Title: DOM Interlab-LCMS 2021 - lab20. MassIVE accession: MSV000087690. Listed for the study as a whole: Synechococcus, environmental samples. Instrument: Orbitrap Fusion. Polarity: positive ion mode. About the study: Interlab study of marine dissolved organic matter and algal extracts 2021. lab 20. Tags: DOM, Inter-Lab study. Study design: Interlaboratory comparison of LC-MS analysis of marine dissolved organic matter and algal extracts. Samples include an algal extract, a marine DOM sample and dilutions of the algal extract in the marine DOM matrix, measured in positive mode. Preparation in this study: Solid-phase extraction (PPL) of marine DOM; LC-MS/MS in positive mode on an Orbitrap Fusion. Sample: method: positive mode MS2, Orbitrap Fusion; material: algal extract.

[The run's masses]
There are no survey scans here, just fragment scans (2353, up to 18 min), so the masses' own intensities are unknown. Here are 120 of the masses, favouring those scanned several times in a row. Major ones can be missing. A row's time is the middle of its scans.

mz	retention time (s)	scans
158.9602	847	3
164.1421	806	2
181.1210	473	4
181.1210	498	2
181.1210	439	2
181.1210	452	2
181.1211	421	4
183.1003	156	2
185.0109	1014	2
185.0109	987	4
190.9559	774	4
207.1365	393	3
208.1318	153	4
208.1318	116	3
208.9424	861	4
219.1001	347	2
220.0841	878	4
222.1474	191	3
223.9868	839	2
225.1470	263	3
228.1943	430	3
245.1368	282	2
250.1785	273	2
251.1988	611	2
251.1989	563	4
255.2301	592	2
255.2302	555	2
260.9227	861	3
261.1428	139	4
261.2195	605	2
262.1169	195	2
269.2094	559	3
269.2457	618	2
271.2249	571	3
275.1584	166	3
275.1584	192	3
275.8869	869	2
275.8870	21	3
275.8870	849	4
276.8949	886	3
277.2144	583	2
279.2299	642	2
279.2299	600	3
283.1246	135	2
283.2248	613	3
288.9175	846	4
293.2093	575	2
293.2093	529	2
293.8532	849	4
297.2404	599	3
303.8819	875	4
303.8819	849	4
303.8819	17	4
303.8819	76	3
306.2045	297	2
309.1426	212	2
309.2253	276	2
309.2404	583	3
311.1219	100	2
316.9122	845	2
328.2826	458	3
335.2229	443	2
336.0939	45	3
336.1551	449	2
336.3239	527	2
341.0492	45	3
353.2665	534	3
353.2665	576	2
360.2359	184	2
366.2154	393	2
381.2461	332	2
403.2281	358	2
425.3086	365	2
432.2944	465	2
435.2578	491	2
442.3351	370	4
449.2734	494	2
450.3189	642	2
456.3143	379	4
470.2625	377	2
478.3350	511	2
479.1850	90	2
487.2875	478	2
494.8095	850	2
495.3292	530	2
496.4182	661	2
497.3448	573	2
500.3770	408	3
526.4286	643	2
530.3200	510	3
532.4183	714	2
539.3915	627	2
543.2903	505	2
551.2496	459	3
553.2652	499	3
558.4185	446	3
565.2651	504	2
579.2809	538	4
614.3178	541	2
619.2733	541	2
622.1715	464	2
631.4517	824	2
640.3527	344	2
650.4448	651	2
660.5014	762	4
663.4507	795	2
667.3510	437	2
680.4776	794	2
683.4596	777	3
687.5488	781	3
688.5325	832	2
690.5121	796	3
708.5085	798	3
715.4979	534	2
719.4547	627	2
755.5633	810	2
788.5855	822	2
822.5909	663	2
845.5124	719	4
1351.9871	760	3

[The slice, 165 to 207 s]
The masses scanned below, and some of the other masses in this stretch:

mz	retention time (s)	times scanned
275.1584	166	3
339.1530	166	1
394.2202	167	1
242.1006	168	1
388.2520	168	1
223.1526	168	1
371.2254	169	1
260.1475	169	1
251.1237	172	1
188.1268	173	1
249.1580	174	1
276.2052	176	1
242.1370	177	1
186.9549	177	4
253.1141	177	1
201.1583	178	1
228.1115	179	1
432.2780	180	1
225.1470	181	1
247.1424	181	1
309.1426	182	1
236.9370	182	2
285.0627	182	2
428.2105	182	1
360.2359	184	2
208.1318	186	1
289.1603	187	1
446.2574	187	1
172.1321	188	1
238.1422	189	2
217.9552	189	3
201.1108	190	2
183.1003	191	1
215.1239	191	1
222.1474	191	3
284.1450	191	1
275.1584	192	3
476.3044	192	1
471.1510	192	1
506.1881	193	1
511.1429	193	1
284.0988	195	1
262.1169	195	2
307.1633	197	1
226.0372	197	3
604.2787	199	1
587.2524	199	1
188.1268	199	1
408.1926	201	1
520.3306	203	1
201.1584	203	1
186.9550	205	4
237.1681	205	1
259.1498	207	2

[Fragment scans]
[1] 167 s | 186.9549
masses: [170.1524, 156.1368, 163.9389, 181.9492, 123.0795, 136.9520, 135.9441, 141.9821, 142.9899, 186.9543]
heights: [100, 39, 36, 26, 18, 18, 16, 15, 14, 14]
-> Reads as inorganic or metal-containing ion. This scan alone may not settle the call. (p = 0.78)

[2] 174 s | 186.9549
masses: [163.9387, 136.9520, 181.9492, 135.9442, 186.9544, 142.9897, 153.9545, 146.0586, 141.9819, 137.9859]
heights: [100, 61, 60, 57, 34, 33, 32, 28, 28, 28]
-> Reads as inorganic or metal-containing ion. (p = 0.80)

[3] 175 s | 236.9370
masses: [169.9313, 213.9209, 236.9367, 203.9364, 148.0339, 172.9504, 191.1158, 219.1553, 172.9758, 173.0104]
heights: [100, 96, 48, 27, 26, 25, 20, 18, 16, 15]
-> Reads as inorganic or metal-containing ion. This scan alone may not settle the call. (p = 0.78)

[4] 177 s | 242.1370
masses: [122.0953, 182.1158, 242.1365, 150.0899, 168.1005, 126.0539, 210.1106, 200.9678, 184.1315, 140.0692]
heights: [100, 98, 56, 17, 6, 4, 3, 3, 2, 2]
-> Tentatively C=C(C)C1CNC(C(=O)OC)C1CC(=O)OC (C12H19NO4, [M+H]+). (p = 0.61).
Assigned peaks:
  122.0953 C8H12N+ (C4H8O4 lost)
  150.0899 C9H12NO+ (C3H8O3 lost)
  168.1005 C9H14NO2+ (C3H6O2 lost)
  182.1158 C10H16NO2+ (C2H4O2 lost)
  242.1365 precursor
Possible structures for C12H19NO4 [M+H]+ (probability):
  C=C(C)C1CNC(C(=O)OC)C1CC(=O)OC: 0.61
  other: 0.39

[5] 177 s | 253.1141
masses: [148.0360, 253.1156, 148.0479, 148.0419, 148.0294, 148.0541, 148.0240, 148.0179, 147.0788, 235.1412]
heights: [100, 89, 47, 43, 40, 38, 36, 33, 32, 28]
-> No confident formula. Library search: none.

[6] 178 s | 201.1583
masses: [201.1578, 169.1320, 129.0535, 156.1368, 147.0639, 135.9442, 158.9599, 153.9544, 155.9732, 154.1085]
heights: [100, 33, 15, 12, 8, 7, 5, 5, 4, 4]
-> Likely formula C10H20N2O2 ([M+H]+, ion C10H21N2O2+). (p = 0.86).
Assigned peaks:
  156.1368 C9H18NO+ (CH3NO lost)
  169.1320 C9H17N2O+ (CH4O lost)
  201.1578 precursor

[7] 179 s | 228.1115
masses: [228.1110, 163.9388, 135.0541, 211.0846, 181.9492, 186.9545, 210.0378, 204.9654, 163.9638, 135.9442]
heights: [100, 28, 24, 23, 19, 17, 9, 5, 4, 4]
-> Mass differences fit NH3 to 211.0846. No confident formula. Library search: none.

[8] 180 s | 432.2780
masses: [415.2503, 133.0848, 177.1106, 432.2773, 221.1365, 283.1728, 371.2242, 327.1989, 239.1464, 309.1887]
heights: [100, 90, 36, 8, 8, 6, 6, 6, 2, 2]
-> Nonaethylene glycol, OCCOCCOCCOCCOCCOCCOCCOCCOCCO; C18H38O10, [M+NH4]+. No standard was run. (p = 0.91).
Assigned peaks:
  133.0848 C6H13O3+ (piece *CCOCCOCCO)
  177.1106 C8H17O4+ (piece *CCOCCOCCOCCO)
  221.1365 C10H21O5+ (piece *CCOCCOCCOCCOCCO)
  283.1728 C12H27O7+ (piece *OCCOCCOCCOCCOCCOCCO)
  327.1989 C14H31O8+ (piece *OCCOCCOCCOCCOCCOCCOCCO)
  371.2242 C16H35O9+ (piece *OCCOCCOCCOCCOCCOCCOCCOCCO)
  415.2503 C18H39O10+ (NH3 lost)
  432.2773 precursor
Possible structures for C18H38O10 [M+NH4]+ (probability):
  Nonaethylene glycol, OCCOCCOCCOCCOCCOCCOCCOCCOCCO: 0.91
  other: 0.09

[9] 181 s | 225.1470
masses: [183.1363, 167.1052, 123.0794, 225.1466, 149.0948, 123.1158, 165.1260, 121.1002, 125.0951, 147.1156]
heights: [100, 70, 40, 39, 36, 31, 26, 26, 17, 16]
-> Likely formula C13H20O3 ([M+H]+, ion C13H21O3+). (p = 0.97).
Assigned peaks:
  121.1002 C9H13+ (C4H8O3 lost)
  123.0794 C8H11O+ (C5H10O2 lost)
  123.1158 C9H15+ (C4H6O3 lost)
  125.0951 C8H13O+ (C5H8O2 lost)
  147.1156 C11H15+ (C2H6O3 lost)
  149.0948 C10H13O+ (C3H8O2 lost)
  165.1260 C11H17O+ (C2H4O2 lost)
  167.1052 C10H15O2+ (C3H6O lost)
  183.1363 C11H19O2+ (C2H2O lost)
  225.1466 precursor

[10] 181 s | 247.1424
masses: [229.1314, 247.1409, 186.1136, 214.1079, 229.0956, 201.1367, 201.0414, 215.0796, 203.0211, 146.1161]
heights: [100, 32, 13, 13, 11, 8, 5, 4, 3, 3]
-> Composition C14H19N2O2+; not identified further. (p = 1.00).
Assigned peaks:
  186.1136 C12H14N2+•
  201.1367 C13H17N2+ (CH2O2 lost)
  214.1079 C13H14N2O+•
  229.1314 C14H17N2O+ (H2O lost)
  247.1409 precursor

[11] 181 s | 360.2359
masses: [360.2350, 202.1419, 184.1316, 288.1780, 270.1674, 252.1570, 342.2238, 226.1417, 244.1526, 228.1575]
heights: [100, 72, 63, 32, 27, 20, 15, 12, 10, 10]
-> Likely formula C18H33NO6 ([M+H]+, ion C18H34NO6+). (p = 0.91).
Assigned peaks:
  184.1316 C10H18NO2+ (C8H16O4 lost)
  202.1419 C10H20NO3+ (C8H14O3 lost)
  226.1417 C12H20NO3+ (C6H14O3 lost)
  228.1575 C12H22NO3+ (C6H12O3 lost)
  244.1526 C12H22NO4+ (C6H12O2 lost)
  270.1674 C14H24NO4+ (C4H10O2 lost)
  288.1780 C14H26NO5+ (C4H8O lost)
  342.2238 C18H32NO5+ (H2O lost)
  360.2350 precursor

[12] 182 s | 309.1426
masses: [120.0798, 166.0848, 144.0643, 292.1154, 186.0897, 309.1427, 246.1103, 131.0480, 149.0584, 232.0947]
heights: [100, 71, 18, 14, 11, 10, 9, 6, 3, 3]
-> Likely formula C15H20N2O5 ([M+H]+, ion C15H21N2O5+). (p = 0.99).
Assigned peaks:
  120.0798 C8H10N+ (C7H11NO5 lost)
  131.0480 C9H7O+ (C6H14N2O4 lost)
  144.0643 C6H10NO3+ (C9H11NO2 lost)
  166.0848 C9H12NO2+ (C6H9NO3 lost)
  186.0897 C12H12NO+ (C3H9NO4 lost)
  246.1103 C14H16NO3+ (CH5NO2 lost)
  292.1154 C15H18NO5+ (NH3 lost)
  309.1427 precursor
Possible structures for C15H20N2O5 [M+H]+ (probability):
  COC(=O)C(N)CCC(=O)NC(Cc1ccccc1)C(=O)O (in silico): 0.16
  other: 0.84

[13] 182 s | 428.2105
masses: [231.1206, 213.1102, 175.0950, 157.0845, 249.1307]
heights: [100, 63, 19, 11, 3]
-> Likely formula C17H30O11 ([M+NH4]+, ion C17H34NO11+). (p = 0.99).
Assigned peaks:
  157.0845 C8H13O3+
  175.0950 C8H15O4+
  213.1102 C11H17O4+
  231.1206 C11H19O5+ (C6H15NO6 lost)

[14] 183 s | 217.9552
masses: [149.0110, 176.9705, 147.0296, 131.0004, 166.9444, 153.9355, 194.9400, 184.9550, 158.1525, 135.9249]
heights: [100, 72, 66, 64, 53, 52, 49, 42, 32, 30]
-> Reads as inorganic or metal-containing ion. This scan alone may not settle the call. (p = 0.78)

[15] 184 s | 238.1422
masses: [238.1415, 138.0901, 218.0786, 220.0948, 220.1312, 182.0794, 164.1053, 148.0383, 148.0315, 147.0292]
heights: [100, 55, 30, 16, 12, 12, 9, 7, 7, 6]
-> Likely formula C13H19NO3 ([M+H]+, ion C13H20NO3+). (p = 0.82).
Assigned peaks:
  138.0901 C8H12NO+ (C5H8O2 lost)
  164.1053 C10H14NO+ (C3H6O2 lost)
  182.0794 C9H12NO3+ (C4H8 lost)
  220.1312 C13H18NO2+ (H2O lost)
  238.1415 precursor

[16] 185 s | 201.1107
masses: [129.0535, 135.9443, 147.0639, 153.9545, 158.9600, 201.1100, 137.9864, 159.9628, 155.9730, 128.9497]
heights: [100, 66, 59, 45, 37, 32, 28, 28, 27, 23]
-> Likely formula C10H16O4 ([M+H]+, ion C10H17O4+). Much of the strong signal is not assigned to this ion.

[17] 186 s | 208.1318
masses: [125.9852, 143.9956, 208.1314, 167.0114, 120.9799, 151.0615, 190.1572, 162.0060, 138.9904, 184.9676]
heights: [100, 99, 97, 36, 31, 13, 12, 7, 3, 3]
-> Best ion formula, uncertain: C12H18NO2+. This spectrum alone may not be enough to confirm it. Much of the strong signal is not assigned to this ion.

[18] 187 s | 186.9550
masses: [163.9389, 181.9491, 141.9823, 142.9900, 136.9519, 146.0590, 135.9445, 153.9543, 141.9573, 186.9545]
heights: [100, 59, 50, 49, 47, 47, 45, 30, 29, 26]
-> Reads as inorganic or metal-containing ion. (p = 0.80)

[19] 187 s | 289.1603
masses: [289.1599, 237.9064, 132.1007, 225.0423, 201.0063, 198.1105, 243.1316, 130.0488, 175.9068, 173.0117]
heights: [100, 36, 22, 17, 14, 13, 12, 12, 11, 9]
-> Low-mass fragments fit 132.1007 C6H14NO2+. No confident formula. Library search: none.

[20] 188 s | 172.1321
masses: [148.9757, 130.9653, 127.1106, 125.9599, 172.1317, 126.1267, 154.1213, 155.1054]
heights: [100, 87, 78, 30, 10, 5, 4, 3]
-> Composition C9H18NO2+; not identified further. Much of the strong signal is not assigned to this ion.

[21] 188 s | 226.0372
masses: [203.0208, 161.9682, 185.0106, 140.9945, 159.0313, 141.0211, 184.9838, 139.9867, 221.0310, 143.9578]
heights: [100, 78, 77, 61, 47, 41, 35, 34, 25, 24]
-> Reads as metal adduct ion. (p = 0.55)

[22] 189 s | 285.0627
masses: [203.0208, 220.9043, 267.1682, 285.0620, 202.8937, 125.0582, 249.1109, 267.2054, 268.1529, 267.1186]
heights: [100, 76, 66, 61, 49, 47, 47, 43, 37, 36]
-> Low-mass fragments fit 125.0582 C7H9O2+. No confident formula. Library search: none.

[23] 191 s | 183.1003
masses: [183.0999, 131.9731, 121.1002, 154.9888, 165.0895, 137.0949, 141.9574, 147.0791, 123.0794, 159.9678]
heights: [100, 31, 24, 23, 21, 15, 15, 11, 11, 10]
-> Composition C10H15O3+; not identified further. (p = 1.00).
Assigned peaks:
  121.1002 C9H13+ (CH2O3 lost)
  123.0794 C8H11O+ (C2H4O2 lost)
  137.0949 C9H13O+ (CH2O2 lost)
  147.0791 C10H11O+ (2 H2O lost)
  165.0895 C10H13O2+ (H2O lost)
  183.0999 precursor

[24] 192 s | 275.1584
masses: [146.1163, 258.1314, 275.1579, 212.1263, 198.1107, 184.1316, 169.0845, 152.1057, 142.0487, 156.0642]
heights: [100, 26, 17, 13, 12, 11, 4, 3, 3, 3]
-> Likely formula C12H22N2O5 ([M+H]+, ion C12H23N2O5+). (p = 1.00).
Assigned peaks:
  146.1163 C7H16NO2+ (C5H7NO3 lost)
  169.0845 C9H13O3+ (C3H10N2O2 lost)
  184.1316 C10H18NO2+ (C2H5NO3 lost)
  198.1107 C10H16NO3+ (C2H7NO2 lost)
  212.1263 C11H18NO3+ (CH5NO2 lost)
  258.1314 C12H20NO5+ (NH3 lost)
  275.1579 precursor

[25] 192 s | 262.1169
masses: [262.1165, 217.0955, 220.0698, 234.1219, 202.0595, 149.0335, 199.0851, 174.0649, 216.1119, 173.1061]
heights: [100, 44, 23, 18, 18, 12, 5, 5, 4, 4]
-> Imazapyr, C13H15N3O3, [M+H]+, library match (level 2). SMILES CC(C)C1(C)N=C(c2ncccc2C(=O)O)NC1=O.
Assigned peaks:
  149.0335 C7H5N2O2+ (C6H11NO lost)
  173.1061 C11H13N2+ (C2H3NO3 lost)
  174.0649 C9H8N3O+ (C4H8O2 lost)
  199.0851 C12H11N2O+ (CH5NO2 lost)
  202.0595 C10H8N3O2+ (C3H8O lost)
  216.1119 C12H14N3O+ (CH2O2 lost)
  217.0955 C12H13N2O2+ (CH3NO lost)
  220.0698 C10H10N3O3+ (C3H6 lost)
  234.1219 C12H16N3O2+ (CO lost)
  262.1165 precursor

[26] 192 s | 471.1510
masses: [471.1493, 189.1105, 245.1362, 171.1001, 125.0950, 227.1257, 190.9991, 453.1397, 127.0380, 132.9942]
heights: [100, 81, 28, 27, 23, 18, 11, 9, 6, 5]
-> A weak lead: SQMG 9:1;O2, C18H32O13S, [M+H-H2O]+. (p = 0.74).
Assigned peaks:
  125.0950 C8H13O+
  127.0380 C6H7O3+
  132.9942 C4H5O3S+
  171.1001 C9H15O3+
  189.1105 C9H17O4+
  190.9991 C6H7O5S+
  227.1257 C12H19O4+
  245.1362 C12H21O5+
  453.1397 C18H29O11S+ (H2O lost)
  471.1493 precursor

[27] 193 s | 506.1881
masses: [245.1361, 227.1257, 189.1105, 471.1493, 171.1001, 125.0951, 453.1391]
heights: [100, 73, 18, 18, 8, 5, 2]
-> Appears at about the same time as scan 26, and the two masses fit one molecule, C18H32O13S, as [M+H-H2O]+ there and [M+NH4]+ here. A weak lead: SQMG 9:1;O2, C18H32O13S, [M+NH4]+. (p = 0.57).
Assigned peaks:
  125.0951 C8H13O+
  171.1001 C9H15O3+
  189.1105 C9H17O4+
  227.1257 C12H19O4+
  245.1361 C12H21O5+
  471.1493 C18H31O12S+ (H2O + NH3 lost)

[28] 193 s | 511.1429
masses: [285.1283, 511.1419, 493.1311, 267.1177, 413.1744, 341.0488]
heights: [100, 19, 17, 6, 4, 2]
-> A weak lead: SQMG 9:1;O2, C18H32O13S, [M+Na]+. This ion alone may not settle the call. (p = 0.53).
Assigned peaks:
  285.1283 C12H22NaO6+
  413.1744 C18H30NaO9+ (H2O4S lost)
  493.1311 C18H30NaO12S+ (H2O lost)
  511.1419 precursor

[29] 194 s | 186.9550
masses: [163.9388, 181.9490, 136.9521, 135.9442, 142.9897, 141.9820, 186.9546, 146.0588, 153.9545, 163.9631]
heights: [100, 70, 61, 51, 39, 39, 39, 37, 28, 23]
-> Reads as inorganic or metal-containing ion. (p = 0.80)

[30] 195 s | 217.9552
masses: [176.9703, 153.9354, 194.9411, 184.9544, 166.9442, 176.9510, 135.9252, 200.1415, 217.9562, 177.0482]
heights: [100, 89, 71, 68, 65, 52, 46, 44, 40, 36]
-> Reads as inorganic or metal-containing ion. (p = 0.80)

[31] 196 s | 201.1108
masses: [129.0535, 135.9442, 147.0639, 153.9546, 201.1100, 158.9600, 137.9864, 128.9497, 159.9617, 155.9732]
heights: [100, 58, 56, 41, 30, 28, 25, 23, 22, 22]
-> Likely formula C10H16O4 ([M+H]+, ion C10H17O4+). Much of the strong signal is not assigned to this ion.

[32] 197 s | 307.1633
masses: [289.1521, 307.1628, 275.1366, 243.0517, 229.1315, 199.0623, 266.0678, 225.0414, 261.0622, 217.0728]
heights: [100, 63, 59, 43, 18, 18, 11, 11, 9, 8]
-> Likely formula C16H22N2O4 ([M+H]+, ion C16H23N2O4+). (p = 0.87).
Assigned peaks:
  229.1315 C14H17N2O+ (C2H6O3 lost)
  275.1366 C15H19N2O3+ (CH4O lost)
  289.1521 C16H21N2O3+ (H2O lost)
  307.1628 precursor

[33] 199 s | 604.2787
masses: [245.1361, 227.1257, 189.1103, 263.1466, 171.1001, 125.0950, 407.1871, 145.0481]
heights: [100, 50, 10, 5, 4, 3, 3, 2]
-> Likely formula C24H42O16 ([M+NH4]+, ion C24H46NO16+). (p = 0.98).
Assigned peaks:
  171.1001 C9H15O3+
  189.1103 C9H17O4+
  227.1257 C12H19O4+
  245.1361 C12H21O5+
  263.1466 C12H23O6+

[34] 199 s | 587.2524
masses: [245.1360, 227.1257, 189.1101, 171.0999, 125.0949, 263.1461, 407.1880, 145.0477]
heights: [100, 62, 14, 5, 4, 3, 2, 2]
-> Appears at about the same time as scan 33, and the two masses fit one molecule, C24H42O16, as [M+NH4]+ there and [M+H]+ here. So this ion is probably C24H43O16+.
Assigned peaks:
  171.0999 C9H15O3+
  189.1101 C9H17O4+
  227.1257 C12H19O4+
  245.1360 C12H21O5+

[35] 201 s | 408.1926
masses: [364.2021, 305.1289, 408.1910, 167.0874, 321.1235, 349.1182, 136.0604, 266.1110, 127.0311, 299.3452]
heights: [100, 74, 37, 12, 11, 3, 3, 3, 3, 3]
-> Best ion formula, uncertain: C20H30N3O4S+. (p = 0.85).
Assigned peaks:
  167.0874 C10H15S+
  305.1289 C16H21N2O2S+ (C4H9NO2 lost)
  321.1235 C16H21N2O3S+ (C4H9NO lost)
  364.2021 C19H30N3O2S+ (CO2 lost)
  408.1910 precursor

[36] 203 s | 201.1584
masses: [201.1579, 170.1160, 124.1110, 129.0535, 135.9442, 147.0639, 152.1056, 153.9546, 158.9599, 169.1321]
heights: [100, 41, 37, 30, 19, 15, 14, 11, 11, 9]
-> Likely formula C10H20N2O2 ([M+H]+, ion C10H21N2O2+).

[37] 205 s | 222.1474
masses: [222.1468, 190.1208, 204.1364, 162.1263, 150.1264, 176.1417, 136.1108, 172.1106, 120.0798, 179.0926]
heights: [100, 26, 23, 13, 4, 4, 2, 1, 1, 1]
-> Composition C13H20NO2+; not identified further. (p = 0.99).
Assigned peaks:
  120.0798 C8H10N+ (C5H10O2 lost)
  136.1108 C9H14N+ (C4H6O2 lost)
  150.1264 C10H16N+ (C3H4O2 lost)
  162.1263 C11H16N+ (C2H4O2 lost)
  172.1106 C12H14N+
  176.1417 C12H18N+ (CH2O2 lost)
  190.1208 C12H16NO+ (CH4O lost)
  204.1364 C13H18NO+ (H2O lost)
  222.1468 precursor

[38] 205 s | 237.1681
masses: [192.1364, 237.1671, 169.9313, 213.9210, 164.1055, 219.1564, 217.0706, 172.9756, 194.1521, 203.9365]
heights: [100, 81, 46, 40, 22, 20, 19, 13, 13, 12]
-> Mass differences fit H2O to 219.1564. Low-mass fragments fit 164.1055 C10H14NO+. No confident formula. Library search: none.

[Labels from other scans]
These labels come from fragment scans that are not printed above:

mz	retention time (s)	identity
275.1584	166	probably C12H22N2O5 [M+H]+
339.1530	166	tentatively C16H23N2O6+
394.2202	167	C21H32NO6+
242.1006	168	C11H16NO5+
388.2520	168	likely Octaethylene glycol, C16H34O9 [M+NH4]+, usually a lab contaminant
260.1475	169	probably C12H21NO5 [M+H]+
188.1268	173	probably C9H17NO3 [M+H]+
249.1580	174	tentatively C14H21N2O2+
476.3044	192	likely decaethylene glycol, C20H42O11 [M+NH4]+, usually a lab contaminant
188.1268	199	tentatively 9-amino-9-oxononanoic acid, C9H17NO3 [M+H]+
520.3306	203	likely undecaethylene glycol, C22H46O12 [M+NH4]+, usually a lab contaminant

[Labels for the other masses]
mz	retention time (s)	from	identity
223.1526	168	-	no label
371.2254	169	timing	probably [M+H]+ of the molecule that gives 388.2520 (likely Octaethylene glycol), usually a lab contaminant
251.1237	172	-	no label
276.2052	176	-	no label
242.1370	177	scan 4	tentatively C=C(C)C1CNC(C(=O)OC)C1CC(=O)OC, C12H19NO4 [M+H]+
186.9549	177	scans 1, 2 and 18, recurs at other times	probably an inorganic or metal-containing ion (perhaps background, or a peak's tail)
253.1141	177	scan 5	no label
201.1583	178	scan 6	probably C10H20N2O2 [M+H]+
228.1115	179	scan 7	no label
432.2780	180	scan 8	Nonaethylene glycol, C18H38O10 [M+NH4]+, usually a lab contaminant
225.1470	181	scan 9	probably C13H20O3 [M+H]+
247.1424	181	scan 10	C14H19N2O2+
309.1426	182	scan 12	probably C15H20N2O5 [M+H]+
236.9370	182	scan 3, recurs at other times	probably an inorganic or metal-containing ion (perhaps background, or a peak's tail)
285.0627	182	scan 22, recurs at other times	no label (perhaps background, or a peak's tail)
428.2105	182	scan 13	probably C17H30O11 [M+NH4]+
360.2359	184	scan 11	probably C18H33NO6 [M+H]+
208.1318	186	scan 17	tentatively C12H18NO2+ (the spectrum may be mixed)
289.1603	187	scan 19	no label
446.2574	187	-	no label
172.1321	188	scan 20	probably C9H18NO2+ (the spectrum may be mixed)
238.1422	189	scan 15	probably C13H19NO3 [M+H]+
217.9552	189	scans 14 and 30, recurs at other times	probably an inorganic or metal-containing ion (perhaps background, or a peak's tail)
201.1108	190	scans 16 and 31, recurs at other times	probably C10H16O4 [M+H]+ (the spectrum may be mixed) (perhaps background, or a peak's tail)
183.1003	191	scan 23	C10H15O3+
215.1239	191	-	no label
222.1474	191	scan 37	C13H20NO2+
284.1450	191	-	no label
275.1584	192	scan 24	probably C12H22N2O5 [M+H]+
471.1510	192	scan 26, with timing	probably [M+H-H2O]+ of the molecule that gives 506.1881 (tentatively SQMG 9:1;O2)
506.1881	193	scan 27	tentatively SQMG 9:1;O2, C18H32O13S [M+NH4]+
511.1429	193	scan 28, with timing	probably [M+Na]+ of the molecule that gives 506.1881 (tentatively SQMG 9:1;O2)
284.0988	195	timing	probably [M+Na]+ of the molecule that gives 262.1169 (putatively Imazapyr)
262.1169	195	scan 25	putatively Imazapyr, C13H15N3O3 [M+H]+
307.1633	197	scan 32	probably C16H22N2O4 [M+H]+
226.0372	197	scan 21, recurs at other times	probably a metal adduct ion (perhaps background, or a peak's tail)
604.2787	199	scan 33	probably C24H42O16 [M+NH4]+
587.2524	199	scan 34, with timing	probably [M+H]+ of the molecule that gives 604.2787 (C24H42O16)
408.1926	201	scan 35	tentatively C20H30N3O4S+
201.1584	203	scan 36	probably C10H20N2O2 [M+H]+
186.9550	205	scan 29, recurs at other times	probably an inorganic or metal-containing ion (perhaps background, or a peak's tail)
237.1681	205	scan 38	no label
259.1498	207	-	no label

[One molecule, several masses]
- At 168 s, 2 masses probably come from one molecule, likely Octaethylene glycol (C16H34O9), usually a lab contaminant: 388.2520 [M+NH4]+ and 371.2254 [M+H]+.
- At 193 s, 3 masses probably come from one molecule, tentatively SQMG 9:1;O2 (C18H32O13S): 506.1881 [M+NH4]+, 511.1429 [M+Na]+ and 471.1510 [M+H-H2O]+.
- At 195 s, 2 masses probably come from one molecule, putatively Imazapyr (C13H15N3O3): 262.1169 [M+H]+ and 284.0988 [M+Na]+.
- At 199 s, 2 masses probably come from one molecule, C24H42O16: 604.2787 [M+NH4]+ and 587.2524 [M+H]+.